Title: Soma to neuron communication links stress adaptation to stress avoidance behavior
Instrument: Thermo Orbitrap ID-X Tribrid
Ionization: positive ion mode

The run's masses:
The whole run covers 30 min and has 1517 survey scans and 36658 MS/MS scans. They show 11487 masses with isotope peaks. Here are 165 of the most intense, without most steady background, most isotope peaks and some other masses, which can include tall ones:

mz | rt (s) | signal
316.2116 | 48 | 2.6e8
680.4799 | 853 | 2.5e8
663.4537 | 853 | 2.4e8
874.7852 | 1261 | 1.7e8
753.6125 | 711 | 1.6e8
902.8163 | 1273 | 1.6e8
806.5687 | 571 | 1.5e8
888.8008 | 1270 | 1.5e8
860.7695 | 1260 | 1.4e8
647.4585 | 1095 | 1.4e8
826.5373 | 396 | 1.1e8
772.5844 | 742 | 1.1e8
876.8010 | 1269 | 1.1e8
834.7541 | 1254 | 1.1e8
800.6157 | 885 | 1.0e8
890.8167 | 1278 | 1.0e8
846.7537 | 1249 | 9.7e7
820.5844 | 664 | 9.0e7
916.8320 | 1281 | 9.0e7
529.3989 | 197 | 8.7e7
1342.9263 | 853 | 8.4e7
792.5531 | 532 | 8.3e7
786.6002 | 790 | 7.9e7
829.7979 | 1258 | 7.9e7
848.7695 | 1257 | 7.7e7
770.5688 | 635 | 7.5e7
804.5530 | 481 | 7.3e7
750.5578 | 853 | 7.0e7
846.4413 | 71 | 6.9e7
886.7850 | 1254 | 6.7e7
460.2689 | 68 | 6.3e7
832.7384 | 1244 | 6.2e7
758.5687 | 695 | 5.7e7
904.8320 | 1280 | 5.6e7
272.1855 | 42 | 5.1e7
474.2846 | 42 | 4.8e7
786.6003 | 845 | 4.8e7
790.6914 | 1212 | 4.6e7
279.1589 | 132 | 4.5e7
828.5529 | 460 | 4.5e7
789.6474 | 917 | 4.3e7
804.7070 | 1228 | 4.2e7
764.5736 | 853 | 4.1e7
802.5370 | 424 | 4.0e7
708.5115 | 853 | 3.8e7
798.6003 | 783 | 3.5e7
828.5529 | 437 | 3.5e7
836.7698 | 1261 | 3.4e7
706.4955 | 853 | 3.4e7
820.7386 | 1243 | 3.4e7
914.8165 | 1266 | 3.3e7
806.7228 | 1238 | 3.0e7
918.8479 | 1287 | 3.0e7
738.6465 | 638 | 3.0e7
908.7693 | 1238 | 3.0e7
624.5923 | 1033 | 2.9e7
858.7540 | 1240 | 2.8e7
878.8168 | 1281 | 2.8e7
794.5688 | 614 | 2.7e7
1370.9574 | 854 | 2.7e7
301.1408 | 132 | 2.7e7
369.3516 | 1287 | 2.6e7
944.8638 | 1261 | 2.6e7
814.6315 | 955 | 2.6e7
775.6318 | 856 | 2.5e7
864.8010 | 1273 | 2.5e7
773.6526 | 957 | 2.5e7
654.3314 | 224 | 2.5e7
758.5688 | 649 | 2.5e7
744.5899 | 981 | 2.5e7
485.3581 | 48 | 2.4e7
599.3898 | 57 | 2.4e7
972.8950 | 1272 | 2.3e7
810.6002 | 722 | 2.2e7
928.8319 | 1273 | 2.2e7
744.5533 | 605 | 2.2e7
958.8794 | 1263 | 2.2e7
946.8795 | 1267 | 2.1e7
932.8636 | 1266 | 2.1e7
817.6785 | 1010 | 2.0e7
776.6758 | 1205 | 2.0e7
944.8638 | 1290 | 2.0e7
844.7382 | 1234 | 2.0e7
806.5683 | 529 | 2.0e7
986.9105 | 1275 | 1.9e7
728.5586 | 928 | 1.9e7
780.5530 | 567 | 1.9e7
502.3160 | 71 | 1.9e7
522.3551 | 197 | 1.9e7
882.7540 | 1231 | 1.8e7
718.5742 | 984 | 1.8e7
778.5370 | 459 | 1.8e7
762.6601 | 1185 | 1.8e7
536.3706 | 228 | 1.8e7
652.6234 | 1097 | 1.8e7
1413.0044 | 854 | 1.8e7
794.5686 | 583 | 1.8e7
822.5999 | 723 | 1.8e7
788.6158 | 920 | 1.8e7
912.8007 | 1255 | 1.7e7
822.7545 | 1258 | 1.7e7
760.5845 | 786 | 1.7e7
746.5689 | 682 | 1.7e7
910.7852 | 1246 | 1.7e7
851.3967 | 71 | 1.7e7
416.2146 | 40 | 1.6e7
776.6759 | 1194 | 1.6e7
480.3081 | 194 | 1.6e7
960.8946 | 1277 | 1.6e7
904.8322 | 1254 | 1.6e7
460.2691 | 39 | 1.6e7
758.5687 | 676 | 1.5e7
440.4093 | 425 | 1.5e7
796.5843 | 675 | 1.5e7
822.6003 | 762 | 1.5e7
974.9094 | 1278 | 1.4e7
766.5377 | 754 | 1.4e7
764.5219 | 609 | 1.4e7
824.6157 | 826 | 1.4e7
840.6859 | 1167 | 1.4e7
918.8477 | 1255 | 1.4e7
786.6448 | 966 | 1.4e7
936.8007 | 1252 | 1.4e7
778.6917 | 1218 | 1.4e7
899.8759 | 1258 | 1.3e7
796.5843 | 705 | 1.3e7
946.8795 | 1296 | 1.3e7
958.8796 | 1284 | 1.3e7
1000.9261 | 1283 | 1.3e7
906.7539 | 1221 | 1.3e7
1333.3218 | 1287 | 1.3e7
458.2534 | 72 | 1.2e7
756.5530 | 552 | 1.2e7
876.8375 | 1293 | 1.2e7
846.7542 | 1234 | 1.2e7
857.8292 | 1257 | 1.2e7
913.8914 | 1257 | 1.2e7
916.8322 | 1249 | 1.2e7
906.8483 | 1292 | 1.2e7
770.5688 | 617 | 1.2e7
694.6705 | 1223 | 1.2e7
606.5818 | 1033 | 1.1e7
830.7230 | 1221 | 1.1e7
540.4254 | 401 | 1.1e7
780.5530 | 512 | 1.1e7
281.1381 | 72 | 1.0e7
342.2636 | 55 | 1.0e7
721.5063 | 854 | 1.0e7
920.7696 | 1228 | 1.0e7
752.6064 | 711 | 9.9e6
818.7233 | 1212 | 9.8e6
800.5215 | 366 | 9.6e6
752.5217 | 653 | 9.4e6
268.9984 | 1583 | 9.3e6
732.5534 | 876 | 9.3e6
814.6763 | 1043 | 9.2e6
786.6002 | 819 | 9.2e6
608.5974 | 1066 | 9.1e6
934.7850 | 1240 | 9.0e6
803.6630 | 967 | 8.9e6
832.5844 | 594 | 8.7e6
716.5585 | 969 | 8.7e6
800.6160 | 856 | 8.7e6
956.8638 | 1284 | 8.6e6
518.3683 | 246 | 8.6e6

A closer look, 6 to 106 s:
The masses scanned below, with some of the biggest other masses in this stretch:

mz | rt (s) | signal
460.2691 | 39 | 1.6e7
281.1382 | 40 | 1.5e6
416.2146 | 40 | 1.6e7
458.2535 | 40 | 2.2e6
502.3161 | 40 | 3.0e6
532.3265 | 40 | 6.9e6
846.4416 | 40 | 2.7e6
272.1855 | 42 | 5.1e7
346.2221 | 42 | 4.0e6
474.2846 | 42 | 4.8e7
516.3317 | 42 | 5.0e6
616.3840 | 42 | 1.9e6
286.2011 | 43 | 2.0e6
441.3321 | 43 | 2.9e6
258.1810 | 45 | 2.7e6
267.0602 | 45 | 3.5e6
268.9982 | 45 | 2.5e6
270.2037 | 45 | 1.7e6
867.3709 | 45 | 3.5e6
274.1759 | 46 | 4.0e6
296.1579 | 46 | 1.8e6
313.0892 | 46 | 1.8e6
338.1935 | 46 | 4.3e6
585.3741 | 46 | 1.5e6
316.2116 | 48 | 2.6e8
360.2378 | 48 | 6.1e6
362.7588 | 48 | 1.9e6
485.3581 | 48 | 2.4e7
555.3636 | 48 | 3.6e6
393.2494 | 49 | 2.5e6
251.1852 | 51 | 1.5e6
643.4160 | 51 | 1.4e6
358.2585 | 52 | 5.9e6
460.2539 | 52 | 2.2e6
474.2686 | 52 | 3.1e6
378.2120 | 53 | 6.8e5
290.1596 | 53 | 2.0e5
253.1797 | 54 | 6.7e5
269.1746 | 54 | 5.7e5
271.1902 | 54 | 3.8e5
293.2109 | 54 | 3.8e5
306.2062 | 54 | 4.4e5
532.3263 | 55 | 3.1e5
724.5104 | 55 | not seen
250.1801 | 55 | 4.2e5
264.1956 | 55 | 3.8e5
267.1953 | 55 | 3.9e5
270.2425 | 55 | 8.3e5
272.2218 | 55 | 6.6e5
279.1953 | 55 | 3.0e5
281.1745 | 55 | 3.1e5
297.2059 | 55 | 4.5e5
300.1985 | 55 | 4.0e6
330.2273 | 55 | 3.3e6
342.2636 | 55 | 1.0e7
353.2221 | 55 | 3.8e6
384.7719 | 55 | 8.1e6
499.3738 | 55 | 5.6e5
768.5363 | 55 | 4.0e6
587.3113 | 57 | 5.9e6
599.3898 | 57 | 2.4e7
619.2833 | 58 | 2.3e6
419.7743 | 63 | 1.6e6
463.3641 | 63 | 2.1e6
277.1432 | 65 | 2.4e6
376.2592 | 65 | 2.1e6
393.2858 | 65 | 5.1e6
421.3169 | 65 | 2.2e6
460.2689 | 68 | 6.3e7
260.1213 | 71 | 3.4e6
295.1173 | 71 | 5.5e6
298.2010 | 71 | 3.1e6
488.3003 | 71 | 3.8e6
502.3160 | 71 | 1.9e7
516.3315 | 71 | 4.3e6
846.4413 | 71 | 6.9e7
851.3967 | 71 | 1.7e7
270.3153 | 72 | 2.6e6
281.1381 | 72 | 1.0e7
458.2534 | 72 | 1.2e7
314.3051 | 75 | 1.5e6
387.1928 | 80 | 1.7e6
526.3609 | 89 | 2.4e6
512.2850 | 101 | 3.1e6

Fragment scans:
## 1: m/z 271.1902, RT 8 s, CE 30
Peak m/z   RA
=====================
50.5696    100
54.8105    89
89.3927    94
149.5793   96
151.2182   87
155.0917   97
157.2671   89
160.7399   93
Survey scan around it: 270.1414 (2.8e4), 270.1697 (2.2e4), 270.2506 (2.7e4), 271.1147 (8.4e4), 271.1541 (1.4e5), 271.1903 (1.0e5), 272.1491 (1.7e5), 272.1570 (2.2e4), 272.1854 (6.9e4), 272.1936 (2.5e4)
Tentative composition C15H27O4+. This scan alone may not settle the call. Some main peaks are unassigned, so the spectrum may be mixed. The spectrum may be mixed.

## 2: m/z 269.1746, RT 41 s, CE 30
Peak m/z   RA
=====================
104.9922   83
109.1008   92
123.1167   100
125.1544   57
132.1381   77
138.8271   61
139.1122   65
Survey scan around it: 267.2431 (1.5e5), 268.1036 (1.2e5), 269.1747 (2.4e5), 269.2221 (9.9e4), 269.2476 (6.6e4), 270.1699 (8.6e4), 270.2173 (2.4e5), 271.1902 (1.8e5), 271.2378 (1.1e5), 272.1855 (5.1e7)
Composition C15H25O4+; not identified further. This scan alone may not settle the call.

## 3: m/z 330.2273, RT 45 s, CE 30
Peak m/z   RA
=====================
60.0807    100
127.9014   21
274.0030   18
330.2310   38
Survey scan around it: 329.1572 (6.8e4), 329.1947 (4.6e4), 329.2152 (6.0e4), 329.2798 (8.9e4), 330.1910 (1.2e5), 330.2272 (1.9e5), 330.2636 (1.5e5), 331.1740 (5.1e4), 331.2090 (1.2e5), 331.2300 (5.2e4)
Tentative composition C17H32NO5+. The spectrum may be mixed.
Assigned peaks: m/z 60.0807 C3H10N+
Structure candidates, most likely first: C[N+](C)(C)CC(O)(CC(=O)O)C(=O)CCCCCCCCC=O as [M]+ 0.09 | C[N+](C)(C)CC(O)(CC(=O)[O-])C(=O)CCCCCCCCC=O as [M+H]+ 0.03 | something else 0.88

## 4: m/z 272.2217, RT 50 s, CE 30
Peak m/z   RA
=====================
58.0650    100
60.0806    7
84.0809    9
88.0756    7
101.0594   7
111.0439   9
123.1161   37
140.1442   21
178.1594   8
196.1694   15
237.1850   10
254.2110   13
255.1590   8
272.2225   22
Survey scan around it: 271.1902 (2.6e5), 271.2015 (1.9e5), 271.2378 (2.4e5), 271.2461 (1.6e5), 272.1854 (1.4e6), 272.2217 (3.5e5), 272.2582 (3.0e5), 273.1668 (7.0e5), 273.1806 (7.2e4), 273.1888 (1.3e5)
Composition C15H30NO3+; not identified further.
Assigned peaks: m/z 58.0650 C3H8N+ | m/z 60.0806 C3H10N+ | m/z 84.0809 C5H10N+ | m/z 88.0756 C4H10NO+ | m/z 101.0594 C5H9O2+ | m/z 111.0439 C6H7O2+ | m/z 123.1161 C9H15+ | m/z 178.1594 C12H20N+ | m/z 196.1694 C12H22NO+ loss of C3H8O2 | m/z 237.1850 C15H25O2+ loss of H2O + NH3 | m/z 254.2110 C15H28NO2+ loss of H2O | m/z 272.2225 C15H30NO3+ (precursor)

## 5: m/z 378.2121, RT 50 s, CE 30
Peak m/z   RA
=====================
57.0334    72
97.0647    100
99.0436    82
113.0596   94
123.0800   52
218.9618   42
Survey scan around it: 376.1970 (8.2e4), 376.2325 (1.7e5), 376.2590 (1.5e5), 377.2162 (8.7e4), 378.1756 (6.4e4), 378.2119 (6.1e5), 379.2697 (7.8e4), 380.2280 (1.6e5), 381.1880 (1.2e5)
Likely formula C17H28O8 ([M+NH4]+, ion C17H32NO8+).
Assigned peaks: m/z 57.0334 C3H5O+ | m/z 97.0647 C6H9O+ | m/z 99.0436 C5H7O2+ | m/z 113.0596 C6H9O2+ | m/z 123.0800 C8H11O+
Structure candidates for C17H28O8 [M+NH4]+, most likely first: C(OCC(COCC1CO1)(COCC1CO1)COCC1CO1)C1CO1 0.29 | CCC(=O)OCC(COC(=O)CC)(COC(=O)CC)COC(=O)CC 0.05 | something else 0.66

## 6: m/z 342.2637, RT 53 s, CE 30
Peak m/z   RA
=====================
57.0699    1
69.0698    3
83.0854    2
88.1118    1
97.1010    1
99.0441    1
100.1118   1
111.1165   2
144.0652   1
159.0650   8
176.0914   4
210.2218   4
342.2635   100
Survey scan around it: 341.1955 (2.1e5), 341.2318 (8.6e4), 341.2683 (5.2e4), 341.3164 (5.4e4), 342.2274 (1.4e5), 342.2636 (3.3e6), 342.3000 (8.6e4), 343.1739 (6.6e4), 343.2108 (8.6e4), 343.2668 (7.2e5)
Composition C19H36NO4+; not identified further.
Assigned peaks: m/z 57.0699 C4H9+ | m/z 69.0698 C5H9+ | m/z 83.0854 C6H11+ | m/z 88.1118 C5H14N+ | m/z 97.1010 C7H13+ | m/z 99.0441 C5H7O2+ | m/z 100.1118 C6H14N+ | m/z 111.1165 C8H15+ | m/z 144.0652 C6H10NO3+ | m/z 159.0650 C7H11O4+ | m/z 176.0914 C7H14NO4+ | m/z 210.2218 C14H28N+ | m/z 342.2635 C19H36NO4+ (precursor)

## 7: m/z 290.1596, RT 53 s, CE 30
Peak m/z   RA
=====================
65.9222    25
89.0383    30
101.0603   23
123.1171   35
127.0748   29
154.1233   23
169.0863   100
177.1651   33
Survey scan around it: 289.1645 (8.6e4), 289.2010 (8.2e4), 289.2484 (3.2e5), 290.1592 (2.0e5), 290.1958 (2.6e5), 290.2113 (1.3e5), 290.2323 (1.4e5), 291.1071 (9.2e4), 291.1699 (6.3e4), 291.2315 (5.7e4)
Composition C13H24NO6+; not identified further. This scan alone may not settle the call. The spectrum may be mixed.
Assigned peaks: m/z 89.0383 C7H5+ | m/z 101.0603 C5H9O2+ | m/z 123.1171 C9H15+ | m/z 127.0748 C7H11O2+ | m/z 154.1233 C9H16NO+ | m/z 169.0863 C9H13O3+

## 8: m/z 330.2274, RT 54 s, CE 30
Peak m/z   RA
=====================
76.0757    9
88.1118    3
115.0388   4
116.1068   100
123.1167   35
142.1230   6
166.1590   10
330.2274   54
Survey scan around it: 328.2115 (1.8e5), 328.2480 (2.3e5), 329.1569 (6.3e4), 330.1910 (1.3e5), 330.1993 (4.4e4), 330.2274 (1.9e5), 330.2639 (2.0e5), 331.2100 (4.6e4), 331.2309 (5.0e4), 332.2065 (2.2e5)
Likely formula C17H31NO5 ([M+H]+, ion C17H32NO5+).
Assigned peaks: m/z 76.0757 C3H10NO+ | m/z 115.0388 C5H7O3+ | m/z 116.1068 C6H14NO+ | m/z 123.1167 C9H15+ | m/z 142.1230 C8H16NO+ | m/z 166.1590 C11H20N+ | m/z 330.2274 C17H32NO5+ (precursor)
Structure candidates for C17H31NO5 [M+H]+, most likely first: COCCN1C(C)(C)CC(OC(=O)CCCC(=O)O)CC1(C)C (in silico) 0.09 | COCCN1C(C)(C)CC(OC(=O)CCC(=O)OC)CC1(C)C (in silico) 0.06 | something else 0.85

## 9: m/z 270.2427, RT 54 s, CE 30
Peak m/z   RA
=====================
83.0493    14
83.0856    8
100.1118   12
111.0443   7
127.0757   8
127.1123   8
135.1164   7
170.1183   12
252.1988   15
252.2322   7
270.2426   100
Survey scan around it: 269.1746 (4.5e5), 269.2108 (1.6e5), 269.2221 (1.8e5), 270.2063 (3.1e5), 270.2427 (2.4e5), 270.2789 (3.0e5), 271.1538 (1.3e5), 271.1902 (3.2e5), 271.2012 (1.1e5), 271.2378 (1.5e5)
Tentative composition C16H32NO2+. The spectrum may be mixed.
Assigned peaks: m/z 83.0493 C5H7O+ | m/z 83.0856 C6H11+ | m/z 100.1118 C6H14N+ | m/z 111.0443 C6H7O2+ | m/z 127.0757 C7H11O2+ | m/z 127.1123 C8H15O+ | m/z 135.1164 C10H15+ | m/z 252.2322 C16H30NO+ loss of H2O | m/z 270.2426 C16H32NO2+ (precursor)

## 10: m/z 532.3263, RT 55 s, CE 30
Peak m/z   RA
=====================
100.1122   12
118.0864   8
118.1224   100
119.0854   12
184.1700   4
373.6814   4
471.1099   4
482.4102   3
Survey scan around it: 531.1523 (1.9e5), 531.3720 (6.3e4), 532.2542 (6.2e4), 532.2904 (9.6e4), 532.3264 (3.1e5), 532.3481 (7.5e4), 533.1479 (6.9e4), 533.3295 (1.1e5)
Tentative composition C30H46NO7+. This ion alone may not settle the call.
Assigned peaks: m/z 100.1122 C6H14N+ | m/z 118.0864 C5H12NO2+ | m/z 118.1224 C6H16NO+ | m/z 119.0854 C9H11+

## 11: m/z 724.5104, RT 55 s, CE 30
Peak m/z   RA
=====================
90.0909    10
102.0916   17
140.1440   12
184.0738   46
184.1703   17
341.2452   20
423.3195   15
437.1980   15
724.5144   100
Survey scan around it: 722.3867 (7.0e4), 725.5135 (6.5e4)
By mass alone: 102.0916 C5H12NO+, 90.0909 C4H12NO+. No formula scored well. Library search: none.

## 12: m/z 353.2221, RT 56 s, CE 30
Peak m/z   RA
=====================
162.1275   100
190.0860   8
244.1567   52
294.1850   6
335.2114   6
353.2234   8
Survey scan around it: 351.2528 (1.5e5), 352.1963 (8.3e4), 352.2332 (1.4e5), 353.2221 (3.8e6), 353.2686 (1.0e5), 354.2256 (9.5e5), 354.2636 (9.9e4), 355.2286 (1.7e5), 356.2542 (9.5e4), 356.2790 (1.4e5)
Composition C22H29N2O2+; not identified further.
Assigned peaks: m/z 162.1275 C11H16N+ | m/z 190.0860 C11H12NO2+ | m/z 244.1567 C15H20N2O+• | m/z 294.1850 C20H24NO+ loss of C2H5NO | m/z 335.2114 C22H27N2O+ loss of H2O | m/z 353.2234 C22H29N2O2+ (precursor)

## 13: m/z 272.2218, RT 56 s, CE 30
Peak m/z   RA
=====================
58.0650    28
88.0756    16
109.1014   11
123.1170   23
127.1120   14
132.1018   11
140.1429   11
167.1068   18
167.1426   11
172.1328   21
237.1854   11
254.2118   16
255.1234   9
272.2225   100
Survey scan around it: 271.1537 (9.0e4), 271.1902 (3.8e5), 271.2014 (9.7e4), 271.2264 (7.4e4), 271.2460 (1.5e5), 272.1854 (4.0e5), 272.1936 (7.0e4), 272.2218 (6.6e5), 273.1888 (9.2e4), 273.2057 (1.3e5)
Composition C15H30NO3+; not identified further.
Assigned peaks: m/z 109.1014 C8H13+ | m/z 123.1170 C9H15+ | m/z 127.1120 C8H15O+ | m/z 167.1426 C11H19O+ | m/z 172.1328 C9H18NO2+ | m/z 237.1854 C15H25O2+ loss of H2O + NH3 | m/z 254.2118 C15H28NO2+ loss of H2O | m/z 272.2225 C15H30NO3+ (precursor)

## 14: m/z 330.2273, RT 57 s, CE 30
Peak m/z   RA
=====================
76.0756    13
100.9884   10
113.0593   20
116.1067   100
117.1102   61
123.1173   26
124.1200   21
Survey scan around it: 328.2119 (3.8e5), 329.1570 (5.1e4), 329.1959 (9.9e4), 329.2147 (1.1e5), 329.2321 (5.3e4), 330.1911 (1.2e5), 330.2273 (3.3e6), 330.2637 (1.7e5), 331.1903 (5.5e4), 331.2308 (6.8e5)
Tentative composition C17H32NO5+.
Assigned peaks: m/z 76.0756 C3H10NO+ | m/z 113.0593 C6H9O2+ | m/z 116.1067 C6H14NO+ | m/z 123.1173 C9H15+

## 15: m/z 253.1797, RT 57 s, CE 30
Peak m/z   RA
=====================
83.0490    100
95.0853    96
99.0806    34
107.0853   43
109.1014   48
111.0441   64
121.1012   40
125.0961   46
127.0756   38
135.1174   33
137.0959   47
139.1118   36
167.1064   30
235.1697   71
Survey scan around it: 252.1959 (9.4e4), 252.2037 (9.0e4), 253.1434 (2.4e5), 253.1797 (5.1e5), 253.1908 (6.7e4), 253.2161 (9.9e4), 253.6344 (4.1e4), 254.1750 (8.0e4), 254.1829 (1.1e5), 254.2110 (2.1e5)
Composition C15H25O3+; not identified further.
Assigned peaks: m/z 83.0490 C5H7O+ | m/z 95.0853 C7H11+ | m/z 99.0806 C6H11O+ | m/z 107.0853 C8H11+ | m/z 109.1014 C8H13+ | m/z 111.0441 C6H7O2+ | m/z 121.1012 C9H13+ | m/z 125.0961 C8H13O+ | m/z 127.0756 C7H11O2+ | m/z 135.1174 C10H15+ | m/z 137.0959 C9H13O+ | m/z 139.1118 C9H15O+ | m/z 167.1064 C10H15O2+ loss of C5H10O | m/z 235.1697 C15H23O2+ loss of H2O

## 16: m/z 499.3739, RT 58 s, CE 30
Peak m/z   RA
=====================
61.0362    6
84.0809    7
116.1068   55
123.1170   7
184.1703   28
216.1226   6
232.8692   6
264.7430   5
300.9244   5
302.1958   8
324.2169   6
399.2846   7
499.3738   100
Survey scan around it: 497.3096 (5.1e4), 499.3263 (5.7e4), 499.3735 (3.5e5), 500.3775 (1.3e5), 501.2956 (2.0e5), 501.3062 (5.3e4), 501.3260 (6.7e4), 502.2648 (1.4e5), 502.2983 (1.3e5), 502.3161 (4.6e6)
Likely formula C27H50N2O6 ([M+H]+, ion C27H51N2O6+).
Assigned peaks: m/z 84.0809 C5H10N+ | m/z 116.1068 C6H14NO+ | m/z 123.1170 C9H15+ | m/z 216.1226 C10H18NO4+ | m/z 302.1958 C15H28NO5+ | m/z 324.2169 C18H30NO4+ | m/z 399.2846 C21H39N2O5+ | m/z 499.3738 C27H51N2O6+ (precursor)

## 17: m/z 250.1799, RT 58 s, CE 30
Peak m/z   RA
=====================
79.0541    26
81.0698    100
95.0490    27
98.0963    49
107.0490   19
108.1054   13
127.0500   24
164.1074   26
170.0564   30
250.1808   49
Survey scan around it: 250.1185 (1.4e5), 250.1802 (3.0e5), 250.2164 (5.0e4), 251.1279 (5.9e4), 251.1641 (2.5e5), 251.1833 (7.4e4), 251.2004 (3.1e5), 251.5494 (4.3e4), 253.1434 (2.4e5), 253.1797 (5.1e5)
Likely formula C15H23NO2 ([M+H]+, ion C15H24NO2+). Class: Phenol ethers.
Assigned peaks: m/z 79.0541 C6H7+ | m/z 81.0698 C6H9+ | m/z 95.0490 C6H7O+ | m/z 98.0963 C6H12N+ | m/z 107.0490 C7H7O+ | m/z 164.1074 C10H14NO+ loss of C5H10O | m/z 250.1808 C15H24NO2+ (precursor)

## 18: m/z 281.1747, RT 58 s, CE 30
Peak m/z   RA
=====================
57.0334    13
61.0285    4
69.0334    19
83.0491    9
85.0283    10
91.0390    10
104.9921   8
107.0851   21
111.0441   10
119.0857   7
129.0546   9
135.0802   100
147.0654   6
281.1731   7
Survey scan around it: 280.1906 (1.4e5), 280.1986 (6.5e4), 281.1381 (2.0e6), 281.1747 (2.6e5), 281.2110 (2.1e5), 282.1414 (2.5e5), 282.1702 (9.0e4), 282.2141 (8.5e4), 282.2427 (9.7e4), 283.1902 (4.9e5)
Tentative composition C16H25O4+. The spectrum may be mixed.
Assigned peaks: m/z 57.0334 C3H5O+ | m/z 61.0285 C2H5O2+ | m/z 69.0334 C4H5O+ | m/z 83.0491 C5H7O+ | m/z 85.0283 C4H5O2+ | m/z 91.0390 C3H7O3+ | m/z 107.0851 C8H11+ | m/z 111.0441 C6H7O2+ | m/z 119.0857 C9H11+ | m/z 129.0546 C6H9O3+ | m/z 135.0802 C9H11O+ | m/z 147.0654 C6H11O4+ | m/z 281.1731 C16H25O4+ (precursor)

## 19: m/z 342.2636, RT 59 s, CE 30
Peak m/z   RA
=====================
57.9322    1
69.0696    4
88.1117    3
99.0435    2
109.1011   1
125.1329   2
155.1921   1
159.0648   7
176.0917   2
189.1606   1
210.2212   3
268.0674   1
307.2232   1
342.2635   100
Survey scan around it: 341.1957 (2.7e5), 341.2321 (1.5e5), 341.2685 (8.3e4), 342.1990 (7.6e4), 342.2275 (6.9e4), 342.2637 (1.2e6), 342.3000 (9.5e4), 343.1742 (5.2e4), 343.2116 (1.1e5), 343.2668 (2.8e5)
Composition C19H36NO4+; not identified further.
Assigned peaks: m/z 69.0696 C5H9+ | m/z 88.1117 C5H14N+ | m/z 99.0435 C5H7O2+ | m/z 109.1011 C8H13+ | m/z 125.1329 C9H17+ | m/z 159.0648 C7H11O4+ | m/z 176.0917 C7H14NO4+ | m/z 210.2212 C14H28N+ | m/z 342.2635 C19H36NO4+ (precursor)

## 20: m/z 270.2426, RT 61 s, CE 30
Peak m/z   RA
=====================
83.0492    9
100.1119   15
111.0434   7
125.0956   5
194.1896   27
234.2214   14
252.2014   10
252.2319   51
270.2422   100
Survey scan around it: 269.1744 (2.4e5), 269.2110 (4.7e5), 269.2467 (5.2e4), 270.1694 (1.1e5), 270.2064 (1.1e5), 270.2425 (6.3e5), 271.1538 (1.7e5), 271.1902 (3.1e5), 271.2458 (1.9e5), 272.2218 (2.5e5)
Likely formula C16H31NO2 ([M+H]+, ion C16H32NO2+).
Assigned peaks: m/z 83.0492 C5H7O+ | m/z 100.1119 C6H14N+ | m/z 111.0434 C6H7O2+ | m/z 125.0956 C8H13O+ | m/z 194.1896 C13H24N+ loss of C3H8O2 | m/z 234.2214 C16H28N+ loss of 2 H2O | m/z 252.2319 C16H30NO+ loss of H2O | m/z 270.2422 C16H32NO2+ (precursor)

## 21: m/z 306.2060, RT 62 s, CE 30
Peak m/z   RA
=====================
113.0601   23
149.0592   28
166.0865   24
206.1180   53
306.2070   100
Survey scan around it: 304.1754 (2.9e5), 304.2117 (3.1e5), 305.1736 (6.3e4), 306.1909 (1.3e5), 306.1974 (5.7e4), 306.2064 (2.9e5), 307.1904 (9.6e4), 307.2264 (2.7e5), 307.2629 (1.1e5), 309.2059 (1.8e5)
Composition C18H28NO3+; not identified further.
Assigned peaks: m/z 113.0601 C6H9O2+ | m/z 149.0592 C9H9O2+ | m/z 166.0865 C9H12NO2+ | m/z 206.1180 C12H16NO2+ | m/z 306.2070 C18H28NO3+ (precursor)

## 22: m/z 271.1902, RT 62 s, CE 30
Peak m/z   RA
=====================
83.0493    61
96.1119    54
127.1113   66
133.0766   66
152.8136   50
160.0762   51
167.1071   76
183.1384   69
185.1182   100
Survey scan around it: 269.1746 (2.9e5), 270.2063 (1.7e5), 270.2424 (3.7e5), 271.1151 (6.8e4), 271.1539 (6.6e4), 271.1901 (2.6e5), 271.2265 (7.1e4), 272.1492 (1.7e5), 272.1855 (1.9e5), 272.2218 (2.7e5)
Composition C15H27O4+; not identified further. This ion alone may not settle the call.

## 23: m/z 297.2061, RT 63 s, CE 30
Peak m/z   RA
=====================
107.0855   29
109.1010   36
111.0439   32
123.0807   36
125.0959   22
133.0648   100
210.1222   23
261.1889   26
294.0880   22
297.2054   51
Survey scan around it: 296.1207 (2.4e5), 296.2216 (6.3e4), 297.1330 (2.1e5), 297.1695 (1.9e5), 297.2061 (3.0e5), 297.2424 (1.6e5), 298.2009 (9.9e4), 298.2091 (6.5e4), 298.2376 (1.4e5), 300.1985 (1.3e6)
Tentative composition C17H29O4+. This scan alone may not settle the call. The spectrum may be mixed.
Assigned peaks: m/z 107.0855 C8H11+ | m/z 109.1010 C8H13+ | m/z 111.0439 C6H7O2+ | m/z 123.0807 C8H11O+ | m/z 125.0959 C8H13O+ | m/z 133.0648 C9H9O+ | m/z 297.2054 C17H29O4+ (precursor)

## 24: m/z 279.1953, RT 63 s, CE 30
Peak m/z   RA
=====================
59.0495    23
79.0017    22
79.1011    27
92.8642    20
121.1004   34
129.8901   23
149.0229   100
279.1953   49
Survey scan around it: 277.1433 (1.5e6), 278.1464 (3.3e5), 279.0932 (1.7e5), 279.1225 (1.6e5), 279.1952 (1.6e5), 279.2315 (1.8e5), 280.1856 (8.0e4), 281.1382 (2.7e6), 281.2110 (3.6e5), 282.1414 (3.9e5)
Tentative composition C17H27O3+. The spectrum may be mixed.

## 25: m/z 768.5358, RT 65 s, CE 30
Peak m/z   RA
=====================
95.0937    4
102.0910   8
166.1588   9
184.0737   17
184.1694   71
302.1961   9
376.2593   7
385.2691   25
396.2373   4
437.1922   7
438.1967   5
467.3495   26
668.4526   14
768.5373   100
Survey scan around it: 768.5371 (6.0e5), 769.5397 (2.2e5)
Tentatively CC(C)(C)C(=O)Nc1cc(NC(=O)C(C)(C)C)cc(NC(=O)C(C)(C)C)c1 (C21H33N3O3, [2M+NH4]+). This ion alone may not settle the call.
Assigned peaks: m/z 102.0910 C5H12NO+ | m/z 166.1588 C11H20N+ | m/z 184.1694 C11H22NO+ | m/z 376.2593 C21H34N3O3+ | m/z 385.2691 C20H37N2O5+ | m/z 396.2373 C21H34NO6+ | m/z 467.3495 C27H43N6O+ | m/z 668.4526 C41H58N5O3+ | m/z 768.5373 C42H70N7O6+ (precursor)

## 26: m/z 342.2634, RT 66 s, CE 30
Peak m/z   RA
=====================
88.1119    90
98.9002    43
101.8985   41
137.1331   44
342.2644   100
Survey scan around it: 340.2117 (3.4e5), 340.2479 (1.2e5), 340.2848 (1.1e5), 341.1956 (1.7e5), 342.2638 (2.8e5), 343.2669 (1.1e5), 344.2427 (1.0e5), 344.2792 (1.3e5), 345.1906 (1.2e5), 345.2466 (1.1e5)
Composition C19H36NO4+; not identified further. This scan alone may not settle the call.
Assigned peaks: m/z 88.1119 C5H14N+ | m/z 137.1331 C10H17+ | m/z 342.2644 C19H36NO4+ (precursor)

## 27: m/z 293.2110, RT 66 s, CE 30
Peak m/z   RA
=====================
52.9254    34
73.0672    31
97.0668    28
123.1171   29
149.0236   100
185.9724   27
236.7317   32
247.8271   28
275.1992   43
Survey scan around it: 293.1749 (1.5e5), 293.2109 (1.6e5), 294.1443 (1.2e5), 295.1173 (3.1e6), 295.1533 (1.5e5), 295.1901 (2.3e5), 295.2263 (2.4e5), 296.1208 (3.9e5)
Tentative composition C18H29O3+. Some main peaks are unassigned, so the spectrum may be mixed.

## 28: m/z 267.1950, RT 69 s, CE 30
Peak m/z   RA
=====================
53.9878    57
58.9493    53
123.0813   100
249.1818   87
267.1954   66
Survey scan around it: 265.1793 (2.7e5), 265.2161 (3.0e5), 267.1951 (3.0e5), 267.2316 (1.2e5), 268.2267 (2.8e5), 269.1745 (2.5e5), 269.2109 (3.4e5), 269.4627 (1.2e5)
Composition C16H27O3+; not identified further. This scan alone may not settle the call.

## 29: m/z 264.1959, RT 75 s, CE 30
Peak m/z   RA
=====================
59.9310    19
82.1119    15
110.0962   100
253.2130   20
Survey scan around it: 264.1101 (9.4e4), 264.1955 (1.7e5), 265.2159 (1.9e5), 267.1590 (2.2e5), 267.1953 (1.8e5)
Tentative composition C16H26NO2+.
Assigned peaks: m/z 110.0962 C7H12N+

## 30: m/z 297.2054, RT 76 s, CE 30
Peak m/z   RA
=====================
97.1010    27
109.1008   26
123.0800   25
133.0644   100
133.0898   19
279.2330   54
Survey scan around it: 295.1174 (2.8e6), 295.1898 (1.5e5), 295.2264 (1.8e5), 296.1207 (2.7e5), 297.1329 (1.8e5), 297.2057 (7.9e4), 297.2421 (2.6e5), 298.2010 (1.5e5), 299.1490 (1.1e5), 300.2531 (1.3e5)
Tentative composition C17H29O4+. This scan alone may not settle the call. The spectrum may be mixed.
Assigned peaks: m/z 97.1010 C7H13+ | m/z 109.1008 C8H13+ | m/z 123.0800 C8H11O+ | m/z 133.0644 C9H9O+
Structure candidates for C17H28O4 [M+H]+, most likely first: 10-Deoxymethynolide, CCC1OC(=O)C(C)C(O)C(C)CC(C)C(=O)C=CC1C 0.11 | something else 0.89

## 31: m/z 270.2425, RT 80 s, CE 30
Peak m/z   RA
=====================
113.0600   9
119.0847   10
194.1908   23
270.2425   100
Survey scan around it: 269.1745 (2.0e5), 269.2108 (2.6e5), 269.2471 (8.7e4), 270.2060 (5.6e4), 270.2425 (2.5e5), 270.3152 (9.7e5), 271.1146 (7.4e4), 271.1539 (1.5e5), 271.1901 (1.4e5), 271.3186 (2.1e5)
Composition C16H32NO2+; not identified further.
Assigned peaks: m/z 113.0600 C6H9O2+ | m/z 119.0847 C9H11+ | m/z 194.1908 C13H24N+ loss of C3H8O2 | m/z 270.2425 C16H32NO2+ (precursor)

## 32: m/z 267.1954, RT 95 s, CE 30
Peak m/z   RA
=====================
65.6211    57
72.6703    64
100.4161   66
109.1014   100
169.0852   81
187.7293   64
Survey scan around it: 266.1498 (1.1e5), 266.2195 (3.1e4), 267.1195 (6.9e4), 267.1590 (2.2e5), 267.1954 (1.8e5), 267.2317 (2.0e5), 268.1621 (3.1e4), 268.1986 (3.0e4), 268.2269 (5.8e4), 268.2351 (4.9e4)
Composition C16H27O3+; not identified further. This scan alone may not settle the call. Some main peaks are unassigned, so the spectrum may be mixed. The spectrum may be mixed.

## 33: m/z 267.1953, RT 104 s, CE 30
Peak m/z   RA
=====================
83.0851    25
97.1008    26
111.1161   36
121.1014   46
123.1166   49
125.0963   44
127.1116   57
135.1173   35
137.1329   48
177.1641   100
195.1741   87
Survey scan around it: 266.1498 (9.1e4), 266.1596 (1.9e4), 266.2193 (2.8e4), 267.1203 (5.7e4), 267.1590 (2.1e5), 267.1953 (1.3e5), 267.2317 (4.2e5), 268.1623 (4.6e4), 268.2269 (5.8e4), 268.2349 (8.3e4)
Composition C16H27O3+; not identified further.
Assigned peaks: m/z 83.0851 C6H11+ | m/z 97.1008 C7H13+ | m/z 111.1161 C8H15+ | m/z 121.1014 C9H13+ | m/z 123.1166 C9H15+ | m/z 125.0963 C8H13O+ | m/z 127.1116 C8H15O+ | m/z 135.1173 C10H15+ | m/z 137.1329 C10H17+ | m/z 177.1641 C13H21+ loss of C3H6O3 | m/z 195.1741 C13H23O+ loss of C3H4O2

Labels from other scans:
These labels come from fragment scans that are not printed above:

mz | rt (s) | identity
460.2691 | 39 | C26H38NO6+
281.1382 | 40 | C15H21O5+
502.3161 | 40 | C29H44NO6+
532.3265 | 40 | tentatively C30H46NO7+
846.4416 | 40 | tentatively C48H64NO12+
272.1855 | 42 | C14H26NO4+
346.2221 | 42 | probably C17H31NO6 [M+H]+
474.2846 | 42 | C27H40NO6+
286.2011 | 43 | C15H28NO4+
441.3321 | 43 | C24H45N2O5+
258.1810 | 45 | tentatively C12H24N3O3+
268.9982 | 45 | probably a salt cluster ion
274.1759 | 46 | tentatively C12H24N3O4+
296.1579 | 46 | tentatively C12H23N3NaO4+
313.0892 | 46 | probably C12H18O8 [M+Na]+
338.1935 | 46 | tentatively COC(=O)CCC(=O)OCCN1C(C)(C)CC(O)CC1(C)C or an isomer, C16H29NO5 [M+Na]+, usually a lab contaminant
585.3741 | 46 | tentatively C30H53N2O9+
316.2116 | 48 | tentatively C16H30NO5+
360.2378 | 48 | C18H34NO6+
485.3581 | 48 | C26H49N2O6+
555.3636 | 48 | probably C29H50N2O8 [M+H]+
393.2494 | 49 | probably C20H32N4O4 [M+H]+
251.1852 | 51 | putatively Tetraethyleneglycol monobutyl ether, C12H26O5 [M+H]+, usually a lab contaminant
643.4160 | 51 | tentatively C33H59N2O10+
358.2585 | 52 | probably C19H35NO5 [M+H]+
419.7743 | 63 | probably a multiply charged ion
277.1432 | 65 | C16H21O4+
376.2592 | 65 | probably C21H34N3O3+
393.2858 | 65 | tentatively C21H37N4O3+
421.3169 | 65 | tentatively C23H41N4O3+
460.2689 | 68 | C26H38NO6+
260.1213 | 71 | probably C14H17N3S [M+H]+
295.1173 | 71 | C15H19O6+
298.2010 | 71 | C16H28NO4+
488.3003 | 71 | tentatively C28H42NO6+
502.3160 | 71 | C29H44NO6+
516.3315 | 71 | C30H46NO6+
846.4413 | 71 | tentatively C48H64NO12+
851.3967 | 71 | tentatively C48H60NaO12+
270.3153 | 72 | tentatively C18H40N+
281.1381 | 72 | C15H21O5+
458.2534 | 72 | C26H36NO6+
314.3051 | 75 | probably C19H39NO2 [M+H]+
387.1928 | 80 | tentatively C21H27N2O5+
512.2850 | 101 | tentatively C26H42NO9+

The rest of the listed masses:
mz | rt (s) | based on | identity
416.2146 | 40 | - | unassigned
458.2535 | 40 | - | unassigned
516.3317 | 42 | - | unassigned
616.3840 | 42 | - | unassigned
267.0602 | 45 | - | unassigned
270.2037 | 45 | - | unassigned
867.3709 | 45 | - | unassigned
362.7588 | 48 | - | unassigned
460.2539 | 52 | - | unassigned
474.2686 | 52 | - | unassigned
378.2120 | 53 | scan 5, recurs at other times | probably C17H28O8 [M+NH4]+ (perhaps background, or a peak's tail)
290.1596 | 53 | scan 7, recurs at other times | probably C13H24NO6+ (the spectrum may be mixed) (perhaps background, or a peak's tail)
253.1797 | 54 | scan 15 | C15H25O3+
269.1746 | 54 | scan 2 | probably C15H25O4+
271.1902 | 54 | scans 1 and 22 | tentatively C15H27O4+ (the spectrum may be mixed)
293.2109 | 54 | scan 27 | tentatively C18H29O3+ (the spectrum may be mixed)
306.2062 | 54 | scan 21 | C18H28NO3+
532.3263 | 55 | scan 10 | tentatively C30H46NO7+
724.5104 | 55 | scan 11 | unassigned
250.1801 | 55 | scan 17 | probably C15H23NO2 [M+H]+
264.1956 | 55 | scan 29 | tentatively C16H26NO2+
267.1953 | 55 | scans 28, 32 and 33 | probably C16H27O3+
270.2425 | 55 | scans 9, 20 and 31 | probably C16H31NO2 [M+H]+
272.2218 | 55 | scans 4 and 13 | C15H30NO3+
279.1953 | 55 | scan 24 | tentatively C17H27O3+ (the spectrum may be mixed)
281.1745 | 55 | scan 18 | tentatively C16H25O4+ (the spectrum may be mixed)
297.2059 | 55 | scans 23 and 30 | tentatively C17H29O4+ (the spectrum may be mixed)
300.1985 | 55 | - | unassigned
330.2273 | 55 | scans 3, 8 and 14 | probably C17H31NO5 [M+H]+
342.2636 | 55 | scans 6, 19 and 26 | C19H36NO4+
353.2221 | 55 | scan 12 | C22H29N2O2+
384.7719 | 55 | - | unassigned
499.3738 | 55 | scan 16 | probably C27H50N2O6 [M+H]+
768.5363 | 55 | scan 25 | tentatively CC(C)(C)C(=O)Nc1cc(NC(=O)C(C)(C)C)cc(NC(=O)C(C)(C)C)c1, C21H33N3O3 [2M+NH4]+, usually a lab contaminant
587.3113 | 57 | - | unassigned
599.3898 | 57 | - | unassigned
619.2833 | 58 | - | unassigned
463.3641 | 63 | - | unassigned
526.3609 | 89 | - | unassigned